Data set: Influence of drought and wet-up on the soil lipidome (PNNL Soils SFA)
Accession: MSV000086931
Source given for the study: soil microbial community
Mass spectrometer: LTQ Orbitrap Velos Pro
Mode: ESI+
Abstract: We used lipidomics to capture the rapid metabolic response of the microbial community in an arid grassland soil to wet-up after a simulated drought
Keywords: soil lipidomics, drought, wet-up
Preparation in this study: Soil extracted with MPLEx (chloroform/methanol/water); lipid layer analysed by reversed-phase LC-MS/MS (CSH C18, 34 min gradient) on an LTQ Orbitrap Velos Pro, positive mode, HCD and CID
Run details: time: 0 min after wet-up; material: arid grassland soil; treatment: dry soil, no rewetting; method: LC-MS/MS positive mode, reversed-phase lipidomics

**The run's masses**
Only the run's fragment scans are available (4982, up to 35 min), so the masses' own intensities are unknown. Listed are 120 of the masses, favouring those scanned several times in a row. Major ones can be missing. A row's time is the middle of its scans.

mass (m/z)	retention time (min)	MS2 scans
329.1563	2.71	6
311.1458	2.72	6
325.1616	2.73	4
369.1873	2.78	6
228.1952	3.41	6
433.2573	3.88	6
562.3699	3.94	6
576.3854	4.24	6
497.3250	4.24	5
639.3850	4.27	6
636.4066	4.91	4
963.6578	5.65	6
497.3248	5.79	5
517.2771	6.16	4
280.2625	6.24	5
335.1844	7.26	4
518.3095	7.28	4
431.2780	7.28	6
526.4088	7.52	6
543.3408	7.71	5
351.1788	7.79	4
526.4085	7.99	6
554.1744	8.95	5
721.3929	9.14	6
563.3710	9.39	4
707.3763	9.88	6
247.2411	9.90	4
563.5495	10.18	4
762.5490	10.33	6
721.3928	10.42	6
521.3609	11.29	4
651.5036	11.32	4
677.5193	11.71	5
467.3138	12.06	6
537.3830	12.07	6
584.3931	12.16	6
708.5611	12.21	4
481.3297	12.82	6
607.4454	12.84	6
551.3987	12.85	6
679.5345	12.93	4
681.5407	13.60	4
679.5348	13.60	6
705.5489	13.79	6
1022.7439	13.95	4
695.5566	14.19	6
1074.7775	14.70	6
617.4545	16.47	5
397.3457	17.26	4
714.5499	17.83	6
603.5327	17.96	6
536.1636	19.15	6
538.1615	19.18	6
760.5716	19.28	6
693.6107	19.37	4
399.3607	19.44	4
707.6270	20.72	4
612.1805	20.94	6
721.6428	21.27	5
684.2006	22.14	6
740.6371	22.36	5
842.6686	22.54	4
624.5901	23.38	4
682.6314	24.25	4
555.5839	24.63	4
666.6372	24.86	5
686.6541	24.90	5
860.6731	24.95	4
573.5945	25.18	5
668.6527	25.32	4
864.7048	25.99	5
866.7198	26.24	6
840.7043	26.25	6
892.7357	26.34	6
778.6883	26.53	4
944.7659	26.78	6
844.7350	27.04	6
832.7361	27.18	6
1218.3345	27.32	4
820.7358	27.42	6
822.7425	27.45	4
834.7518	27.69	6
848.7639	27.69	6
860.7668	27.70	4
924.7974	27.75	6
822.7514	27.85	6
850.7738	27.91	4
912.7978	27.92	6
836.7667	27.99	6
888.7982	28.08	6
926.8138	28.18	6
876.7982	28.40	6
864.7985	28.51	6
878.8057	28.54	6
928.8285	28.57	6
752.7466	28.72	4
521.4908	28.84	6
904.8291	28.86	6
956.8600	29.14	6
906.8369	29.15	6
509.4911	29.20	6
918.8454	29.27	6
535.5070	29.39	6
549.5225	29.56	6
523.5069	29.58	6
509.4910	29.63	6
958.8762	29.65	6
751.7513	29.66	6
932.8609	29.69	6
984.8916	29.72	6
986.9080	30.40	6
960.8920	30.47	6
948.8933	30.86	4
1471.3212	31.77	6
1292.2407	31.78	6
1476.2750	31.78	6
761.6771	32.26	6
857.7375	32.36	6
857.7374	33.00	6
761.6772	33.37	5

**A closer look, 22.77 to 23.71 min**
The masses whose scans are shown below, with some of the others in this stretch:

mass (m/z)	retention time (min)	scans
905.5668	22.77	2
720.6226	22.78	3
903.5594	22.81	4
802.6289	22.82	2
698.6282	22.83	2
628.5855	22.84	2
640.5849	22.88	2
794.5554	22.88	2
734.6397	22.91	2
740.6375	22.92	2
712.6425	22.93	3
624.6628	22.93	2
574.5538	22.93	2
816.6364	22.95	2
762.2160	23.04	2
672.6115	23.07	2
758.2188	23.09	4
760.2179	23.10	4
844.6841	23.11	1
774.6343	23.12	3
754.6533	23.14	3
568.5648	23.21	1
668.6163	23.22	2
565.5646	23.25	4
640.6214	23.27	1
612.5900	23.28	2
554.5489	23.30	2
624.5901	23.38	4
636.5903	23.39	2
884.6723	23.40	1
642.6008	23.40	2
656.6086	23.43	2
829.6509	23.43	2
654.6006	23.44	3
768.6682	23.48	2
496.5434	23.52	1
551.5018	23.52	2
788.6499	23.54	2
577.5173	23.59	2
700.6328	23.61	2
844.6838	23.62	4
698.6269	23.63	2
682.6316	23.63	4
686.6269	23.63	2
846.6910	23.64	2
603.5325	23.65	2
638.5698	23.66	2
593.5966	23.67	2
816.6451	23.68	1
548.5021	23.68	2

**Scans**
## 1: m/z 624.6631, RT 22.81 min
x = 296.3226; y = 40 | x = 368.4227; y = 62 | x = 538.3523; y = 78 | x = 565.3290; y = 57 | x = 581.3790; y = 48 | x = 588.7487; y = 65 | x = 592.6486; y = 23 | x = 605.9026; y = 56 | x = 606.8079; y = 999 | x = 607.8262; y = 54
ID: Likely inorganic or metal-containing ion. A better scan would help confirm this.

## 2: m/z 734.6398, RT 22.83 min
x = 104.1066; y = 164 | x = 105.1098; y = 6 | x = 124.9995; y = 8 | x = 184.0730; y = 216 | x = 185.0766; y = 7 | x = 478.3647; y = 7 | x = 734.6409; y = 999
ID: Fragment formulas: 184.0730 C5H15NO4P+, 104.1066 C5H14NO+. A weak lead: PC O-34:0, C42H88NO6P, [M+H]+.

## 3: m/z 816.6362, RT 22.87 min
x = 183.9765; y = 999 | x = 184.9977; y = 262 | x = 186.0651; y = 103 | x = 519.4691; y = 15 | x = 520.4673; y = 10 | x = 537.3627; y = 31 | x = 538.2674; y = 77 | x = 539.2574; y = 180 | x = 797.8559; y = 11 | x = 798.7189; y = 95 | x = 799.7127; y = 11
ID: Best ion formula, uncertain: C46H89NO8P+. What was isolated is the M+2 isotope of that ion.

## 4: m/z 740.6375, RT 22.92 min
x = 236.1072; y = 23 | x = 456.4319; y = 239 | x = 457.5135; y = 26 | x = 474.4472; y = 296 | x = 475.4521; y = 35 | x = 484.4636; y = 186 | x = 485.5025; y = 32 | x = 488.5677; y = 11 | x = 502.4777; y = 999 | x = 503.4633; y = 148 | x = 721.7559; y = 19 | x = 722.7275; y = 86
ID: Composition C44H86NO7+; not identified further. A better scan would help confirm this.

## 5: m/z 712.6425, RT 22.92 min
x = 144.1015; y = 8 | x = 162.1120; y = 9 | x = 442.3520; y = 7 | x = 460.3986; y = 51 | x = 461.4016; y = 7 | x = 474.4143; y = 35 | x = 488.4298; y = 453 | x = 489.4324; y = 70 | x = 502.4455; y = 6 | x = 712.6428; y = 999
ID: Fragment formulas: 488.4298 C28H58NO5+, 474.4143 C27H56NO5+, 460.3986 C26H54NO5+. Best ion formula, uncertain: C43H86NO6+.

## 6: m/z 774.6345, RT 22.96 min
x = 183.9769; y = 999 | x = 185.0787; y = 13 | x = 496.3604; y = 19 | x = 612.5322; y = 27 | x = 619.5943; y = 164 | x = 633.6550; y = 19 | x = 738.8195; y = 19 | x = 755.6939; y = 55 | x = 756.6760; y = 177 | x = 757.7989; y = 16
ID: Best ion formula, uncertain: C44H89NO7P+.

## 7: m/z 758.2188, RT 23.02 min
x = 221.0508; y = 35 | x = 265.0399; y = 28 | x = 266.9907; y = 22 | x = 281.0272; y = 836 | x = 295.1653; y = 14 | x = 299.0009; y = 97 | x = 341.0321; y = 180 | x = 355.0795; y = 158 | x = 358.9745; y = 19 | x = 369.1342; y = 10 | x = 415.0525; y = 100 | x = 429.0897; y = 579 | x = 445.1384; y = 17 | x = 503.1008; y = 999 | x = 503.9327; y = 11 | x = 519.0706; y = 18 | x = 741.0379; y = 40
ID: Likely siloxane background ion. A better scan would help confirm this.

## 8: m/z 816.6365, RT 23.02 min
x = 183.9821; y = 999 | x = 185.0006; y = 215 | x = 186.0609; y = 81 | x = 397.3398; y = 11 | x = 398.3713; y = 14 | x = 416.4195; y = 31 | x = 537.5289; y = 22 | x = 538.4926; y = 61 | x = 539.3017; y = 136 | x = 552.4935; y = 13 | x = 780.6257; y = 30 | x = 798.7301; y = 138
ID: Best ion formula, uncertain: C46H89NO8P+. What was isolated is the M+2 isotope of that ion.

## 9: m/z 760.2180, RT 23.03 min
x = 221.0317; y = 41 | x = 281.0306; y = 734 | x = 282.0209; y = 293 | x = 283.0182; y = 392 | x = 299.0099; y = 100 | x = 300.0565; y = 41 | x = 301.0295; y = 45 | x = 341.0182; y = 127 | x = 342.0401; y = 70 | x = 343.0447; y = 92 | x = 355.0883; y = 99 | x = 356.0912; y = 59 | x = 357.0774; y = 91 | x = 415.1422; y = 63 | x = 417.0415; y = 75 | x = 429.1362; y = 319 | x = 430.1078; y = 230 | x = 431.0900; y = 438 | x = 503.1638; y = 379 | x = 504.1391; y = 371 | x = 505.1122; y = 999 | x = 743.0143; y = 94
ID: Likely siloxane background ion. A better scan would help confirm this.

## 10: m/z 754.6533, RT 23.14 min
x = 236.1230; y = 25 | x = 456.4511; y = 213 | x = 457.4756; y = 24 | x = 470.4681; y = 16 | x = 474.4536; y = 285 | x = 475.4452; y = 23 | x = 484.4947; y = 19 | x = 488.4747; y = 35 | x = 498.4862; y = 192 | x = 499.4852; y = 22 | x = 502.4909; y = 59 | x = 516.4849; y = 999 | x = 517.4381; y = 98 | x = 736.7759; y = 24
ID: Composition C45H88NO7+; not identified further. A better scan would help confirm this.

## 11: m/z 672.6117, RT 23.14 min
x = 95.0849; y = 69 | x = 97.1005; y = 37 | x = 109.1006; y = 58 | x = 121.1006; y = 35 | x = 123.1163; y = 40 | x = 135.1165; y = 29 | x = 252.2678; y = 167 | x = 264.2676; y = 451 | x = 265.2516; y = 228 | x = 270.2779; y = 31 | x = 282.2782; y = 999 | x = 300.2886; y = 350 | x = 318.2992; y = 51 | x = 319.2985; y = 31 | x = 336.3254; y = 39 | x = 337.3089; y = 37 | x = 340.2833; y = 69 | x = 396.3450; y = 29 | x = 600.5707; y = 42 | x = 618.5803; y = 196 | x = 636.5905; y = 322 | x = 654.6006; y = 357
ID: Neutral losses: H2O to 654.6006, 2 H2O to 636.5905, 3 H2O to 618.5803. Peaks explained: 654.6006 C40H80NO5+, 282.2782 C18H36NO+, 264.2676 C18H34N+. A weak lead: Cer 40:0;O5, C40H81NO6, [M+H]+.

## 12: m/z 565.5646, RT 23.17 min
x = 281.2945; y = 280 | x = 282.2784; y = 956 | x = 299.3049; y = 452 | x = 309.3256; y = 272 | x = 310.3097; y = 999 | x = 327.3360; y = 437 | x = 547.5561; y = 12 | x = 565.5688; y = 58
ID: Assigned ions: 327.3360 C20H43N2O+, 310.3097 C20H40NO+, 309.3256 C20H41N2+, 299.3049 C18H39N2O+, 282.2784 C18H36NO+, 281.2945 C18H37N2+. [M+H]+ of C36H72N2O2; probably N-[2-(hexadecanoylamino)ethyl]octadecanamide, CCCCCCCCCCCCCCCCCC(=O)NCCNC(=O)CCCCCCCCCCCCCCC or a near isomer. Likely class: Fatty Acyls.

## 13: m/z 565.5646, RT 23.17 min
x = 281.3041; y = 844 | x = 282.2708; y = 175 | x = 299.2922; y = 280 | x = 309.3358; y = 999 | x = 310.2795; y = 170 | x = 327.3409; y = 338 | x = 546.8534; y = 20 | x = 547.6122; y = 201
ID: Composition C36H73N2O2+; not identified further. A better scan would help confirm this. Some main peaks are unassigned, so the spectrum may be mixed.

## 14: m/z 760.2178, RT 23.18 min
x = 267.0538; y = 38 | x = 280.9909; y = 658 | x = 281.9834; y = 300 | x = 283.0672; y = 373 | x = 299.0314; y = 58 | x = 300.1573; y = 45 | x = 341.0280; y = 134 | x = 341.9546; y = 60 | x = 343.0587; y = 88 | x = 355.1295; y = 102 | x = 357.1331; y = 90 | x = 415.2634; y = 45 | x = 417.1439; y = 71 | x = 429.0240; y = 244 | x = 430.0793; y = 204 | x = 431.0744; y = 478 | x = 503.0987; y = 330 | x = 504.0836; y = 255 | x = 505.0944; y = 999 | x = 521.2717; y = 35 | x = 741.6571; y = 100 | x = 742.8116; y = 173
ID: Likely siloxane background ion. A better scan would help confirm this.

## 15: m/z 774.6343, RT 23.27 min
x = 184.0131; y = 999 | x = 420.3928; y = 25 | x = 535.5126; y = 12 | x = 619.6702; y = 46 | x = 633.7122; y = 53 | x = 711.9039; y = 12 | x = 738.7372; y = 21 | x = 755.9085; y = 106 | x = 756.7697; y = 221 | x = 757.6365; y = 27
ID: Best ion formula, uncertain: C44H89NO7P+. Likely class: Glycerophospholipids. A better scan would help confirm this.

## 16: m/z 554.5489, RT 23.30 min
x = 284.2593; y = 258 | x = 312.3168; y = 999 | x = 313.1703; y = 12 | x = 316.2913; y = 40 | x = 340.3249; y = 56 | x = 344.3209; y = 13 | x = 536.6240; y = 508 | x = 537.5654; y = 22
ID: Composition C35H72NO3+; not identified further. A better scan would help confirm this. Some main peaks are unassigned, so the spectrum may be mixed.

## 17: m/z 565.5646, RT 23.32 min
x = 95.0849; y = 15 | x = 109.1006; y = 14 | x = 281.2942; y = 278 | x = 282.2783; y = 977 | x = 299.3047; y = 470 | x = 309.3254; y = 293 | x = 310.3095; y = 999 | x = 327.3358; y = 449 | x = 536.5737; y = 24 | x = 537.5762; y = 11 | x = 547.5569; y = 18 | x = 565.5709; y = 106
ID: Assigned ions: 327.3358 C20H43N2O+, 310.3095 C20H40NO+, 309.3254 C20H41N2+, 299.3047 C18H39N2O+, 282.2783 C18H36NO+, 281.2942 C18H37N2+. [M+H]+ of C36H72N2O2; probably N-[2-(hexadecanoylamino)ethyl]octadecanamide, CCCCCCCCCCCCCCCCCC(=O)NCCNC(=O)CCCCCCCCCCCCCCC or a near isomer. Likely class: Fatty Acyls.

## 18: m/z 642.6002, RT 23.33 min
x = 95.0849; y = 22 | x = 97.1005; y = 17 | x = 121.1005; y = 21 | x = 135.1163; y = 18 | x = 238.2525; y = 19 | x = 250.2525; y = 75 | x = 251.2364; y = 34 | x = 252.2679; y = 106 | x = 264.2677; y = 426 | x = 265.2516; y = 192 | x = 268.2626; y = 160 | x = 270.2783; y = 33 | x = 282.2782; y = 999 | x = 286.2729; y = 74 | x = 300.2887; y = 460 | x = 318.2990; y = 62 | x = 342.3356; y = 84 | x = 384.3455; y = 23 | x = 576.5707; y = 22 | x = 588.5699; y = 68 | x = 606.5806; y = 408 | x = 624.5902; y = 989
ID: Assigned product ions: 624.5902 C39H78NO4+, 606.5806 C39H76NO3+, 300.2887 C18H38NO2+, 282.2782 C18H36NO+, 265.2516 C18H33O+, 264.2677 C18H34N+. Lipid Cer 39:0;O4 (C39H79NO5, [M+H]+); chains and positions are not fixed.

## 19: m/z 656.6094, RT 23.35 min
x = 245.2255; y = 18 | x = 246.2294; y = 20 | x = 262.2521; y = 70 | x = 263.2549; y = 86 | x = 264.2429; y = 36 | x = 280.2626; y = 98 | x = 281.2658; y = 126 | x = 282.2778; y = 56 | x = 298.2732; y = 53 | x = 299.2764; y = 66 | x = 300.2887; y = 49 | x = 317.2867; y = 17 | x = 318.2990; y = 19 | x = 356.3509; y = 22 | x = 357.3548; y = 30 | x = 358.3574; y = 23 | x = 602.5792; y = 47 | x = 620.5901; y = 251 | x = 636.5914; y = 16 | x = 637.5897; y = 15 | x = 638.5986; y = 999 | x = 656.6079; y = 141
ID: Neutral losses: H2O to 638.5986, 2 H2O to 620.5901. No formula scored well. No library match.

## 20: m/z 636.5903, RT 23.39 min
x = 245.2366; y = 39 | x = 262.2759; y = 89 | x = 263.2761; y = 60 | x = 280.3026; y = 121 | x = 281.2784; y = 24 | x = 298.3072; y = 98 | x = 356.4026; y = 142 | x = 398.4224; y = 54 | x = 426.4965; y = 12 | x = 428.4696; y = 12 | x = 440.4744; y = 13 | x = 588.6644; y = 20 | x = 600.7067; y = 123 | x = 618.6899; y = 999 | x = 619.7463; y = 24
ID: Composition C40H78NO4+; not identified further. A better scan would help confirm this. Some main peaks are unassigned, so the spectrum may be mixed.

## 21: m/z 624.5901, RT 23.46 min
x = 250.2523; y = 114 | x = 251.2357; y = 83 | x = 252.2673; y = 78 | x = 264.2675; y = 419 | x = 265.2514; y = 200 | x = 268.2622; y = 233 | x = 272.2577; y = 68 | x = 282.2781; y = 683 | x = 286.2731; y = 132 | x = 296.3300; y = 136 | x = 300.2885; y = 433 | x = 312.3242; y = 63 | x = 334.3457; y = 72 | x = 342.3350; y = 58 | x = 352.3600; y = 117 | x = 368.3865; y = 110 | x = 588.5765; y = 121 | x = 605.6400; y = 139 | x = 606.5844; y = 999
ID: Appears at about the same time as scan 18, and together they fit one molecule, C39H79NO5, as [M+H]+ there and [M+H-H2O]+ here. That would make the ion C39H78NO4+.

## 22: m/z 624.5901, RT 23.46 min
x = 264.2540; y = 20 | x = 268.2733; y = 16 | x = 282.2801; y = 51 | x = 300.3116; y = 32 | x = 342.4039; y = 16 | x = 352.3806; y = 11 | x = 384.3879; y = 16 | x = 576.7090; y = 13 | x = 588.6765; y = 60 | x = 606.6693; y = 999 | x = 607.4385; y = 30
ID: Elutes with scan 18, and the two masses fit one molecule, C39H79NO5, as [M+H]+ there and [M+H-H2O]+ here. That would make the ion C39H78NO4+.

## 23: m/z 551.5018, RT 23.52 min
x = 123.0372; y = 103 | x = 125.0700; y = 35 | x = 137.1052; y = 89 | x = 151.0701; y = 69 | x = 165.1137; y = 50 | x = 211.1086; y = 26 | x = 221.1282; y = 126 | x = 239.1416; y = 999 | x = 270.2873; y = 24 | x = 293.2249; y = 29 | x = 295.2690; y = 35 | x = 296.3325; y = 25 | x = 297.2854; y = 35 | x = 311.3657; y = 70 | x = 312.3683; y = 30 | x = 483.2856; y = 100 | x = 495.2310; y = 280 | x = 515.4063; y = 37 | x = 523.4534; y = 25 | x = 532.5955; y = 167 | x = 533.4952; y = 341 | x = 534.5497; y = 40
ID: Composition C35H67O4+; not identified further. A better scan would help confirm this.

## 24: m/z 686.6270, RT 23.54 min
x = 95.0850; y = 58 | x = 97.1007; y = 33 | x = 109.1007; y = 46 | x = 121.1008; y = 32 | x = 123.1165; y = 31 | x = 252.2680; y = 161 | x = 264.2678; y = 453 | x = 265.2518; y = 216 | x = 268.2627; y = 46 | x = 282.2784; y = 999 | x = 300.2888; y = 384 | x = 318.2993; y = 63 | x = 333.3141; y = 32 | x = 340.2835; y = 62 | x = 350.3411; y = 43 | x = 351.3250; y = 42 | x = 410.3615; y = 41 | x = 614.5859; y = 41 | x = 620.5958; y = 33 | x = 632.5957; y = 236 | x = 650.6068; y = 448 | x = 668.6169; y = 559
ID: Neutral losses: H2O to 668.6169, 2 H2O to 650.6068, 3 H2O to 632.5957. Fragment formulas: 668.6169 C41H82NO5+, 282.2784 C18H36NO+. A weak lead: Cer 41:0;O5, C41H83NO6, [M+H]+.

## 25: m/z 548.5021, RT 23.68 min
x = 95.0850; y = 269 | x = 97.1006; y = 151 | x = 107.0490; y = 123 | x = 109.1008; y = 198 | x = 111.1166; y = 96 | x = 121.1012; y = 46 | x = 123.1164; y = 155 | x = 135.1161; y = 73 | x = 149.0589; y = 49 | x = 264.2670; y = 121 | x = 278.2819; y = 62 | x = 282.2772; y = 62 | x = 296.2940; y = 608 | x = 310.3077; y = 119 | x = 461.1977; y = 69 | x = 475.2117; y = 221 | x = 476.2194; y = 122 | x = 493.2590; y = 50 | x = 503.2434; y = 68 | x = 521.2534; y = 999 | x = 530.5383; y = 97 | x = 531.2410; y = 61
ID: Best ion formula, uncertain: C35H66NO3+. This spectrum alone may not be enough to confirm it.

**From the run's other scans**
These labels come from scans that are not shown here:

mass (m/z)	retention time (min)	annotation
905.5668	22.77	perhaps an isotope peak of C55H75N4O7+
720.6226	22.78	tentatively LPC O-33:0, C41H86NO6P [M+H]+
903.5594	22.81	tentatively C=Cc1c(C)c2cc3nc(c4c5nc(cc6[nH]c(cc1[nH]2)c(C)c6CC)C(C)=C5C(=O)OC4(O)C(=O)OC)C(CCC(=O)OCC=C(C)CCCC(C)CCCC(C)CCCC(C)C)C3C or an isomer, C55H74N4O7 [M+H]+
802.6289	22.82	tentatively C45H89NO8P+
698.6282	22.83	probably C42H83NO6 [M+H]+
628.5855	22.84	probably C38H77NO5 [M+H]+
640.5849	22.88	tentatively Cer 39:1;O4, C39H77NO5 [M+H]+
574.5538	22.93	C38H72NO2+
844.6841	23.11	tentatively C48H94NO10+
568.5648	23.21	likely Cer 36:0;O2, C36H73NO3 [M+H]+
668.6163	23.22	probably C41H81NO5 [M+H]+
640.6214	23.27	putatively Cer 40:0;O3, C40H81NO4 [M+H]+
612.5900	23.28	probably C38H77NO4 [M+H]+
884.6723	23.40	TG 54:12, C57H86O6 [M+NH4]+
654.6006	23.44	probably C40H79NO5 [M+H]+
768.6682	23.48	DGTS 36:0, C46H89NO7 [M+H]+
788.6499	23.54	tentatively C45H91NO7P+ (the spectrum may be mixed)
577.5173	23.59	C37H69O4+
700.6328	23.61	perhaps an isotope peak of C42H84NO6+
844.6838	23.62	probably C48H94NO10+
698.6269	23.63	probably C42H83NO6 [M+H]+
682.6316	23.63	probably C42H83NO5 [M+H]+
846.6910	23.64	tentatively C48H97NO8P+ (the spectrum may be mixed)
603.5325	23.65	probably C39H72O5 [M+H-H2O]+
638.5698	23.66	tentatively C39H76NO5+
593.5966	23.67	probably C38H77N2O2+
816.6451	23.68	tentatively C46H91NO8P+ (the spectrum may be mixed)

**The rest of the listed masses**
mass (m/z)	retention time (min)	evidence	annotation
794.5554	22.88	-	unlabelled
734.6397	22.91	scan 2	tentatively PC O-34:0, C42H88NO6P [M+H]+
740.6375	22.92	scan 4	probably C44H86NO7+
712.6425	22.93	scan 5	tentatively C43H86NO6+
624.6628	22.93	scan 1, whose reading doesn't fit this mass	unlabelled
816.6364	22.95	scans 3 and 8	perhaps an isotope peak of C46H89NO8P+
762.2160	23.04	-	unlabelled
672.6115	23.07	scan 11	tentatively Cer 40:0;O5, C40H81NO6 [M+H]+
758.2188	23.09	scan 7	probably a siloxane background ion
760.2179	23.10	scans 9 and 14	probably a siloxane background ion
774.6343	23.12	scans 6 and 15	tentatively C44H89NO7P+
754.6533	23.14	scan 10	probably C45H88NO7+
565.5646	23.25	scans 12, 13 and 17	likely N-[2-(hexadecanoylamino)ethyl]octadecanamide or an isomer, C36H72N2O2 [M+H]+, usually a lab contaminant
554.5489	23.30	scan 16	probably C35H72NO3+ (the spectrum may be mixed)
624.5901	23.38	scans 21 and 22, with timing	probably [M+H-H2O]+ of the molecule that gives 642.6008 (Cer 39:0;O4)
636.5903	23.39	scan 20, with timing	probably [M+H-H2O]+ of the molecule that gives 654.6006 (C40H79NO5)
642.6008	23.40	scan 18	Cer 39:0;O4, C39H79NO5 [M+H]+
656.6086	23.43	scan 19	unlabelled
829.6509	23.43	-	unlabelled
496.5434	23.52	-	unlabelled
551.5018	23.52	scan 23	probably C35H67O4+
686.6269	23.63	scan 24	tentatively Cer 41:0;O5, C41H83NO6 [M+H]+
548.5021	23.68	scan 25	tentatively C35H66NO3+

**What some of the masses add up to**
- At 23.40 min, 2 masses probably come from one molecule, Cer 39:0;O4 (C39H79NO5): 642.6008 [M+H]+ and 624.5901 [M+H-H2O]+.
- At 23.44 min, 2 masses probably come from one molecule, C40H79NO5: 654.6006 [M+H]+ and 636.5903 [M+H-H2O]+.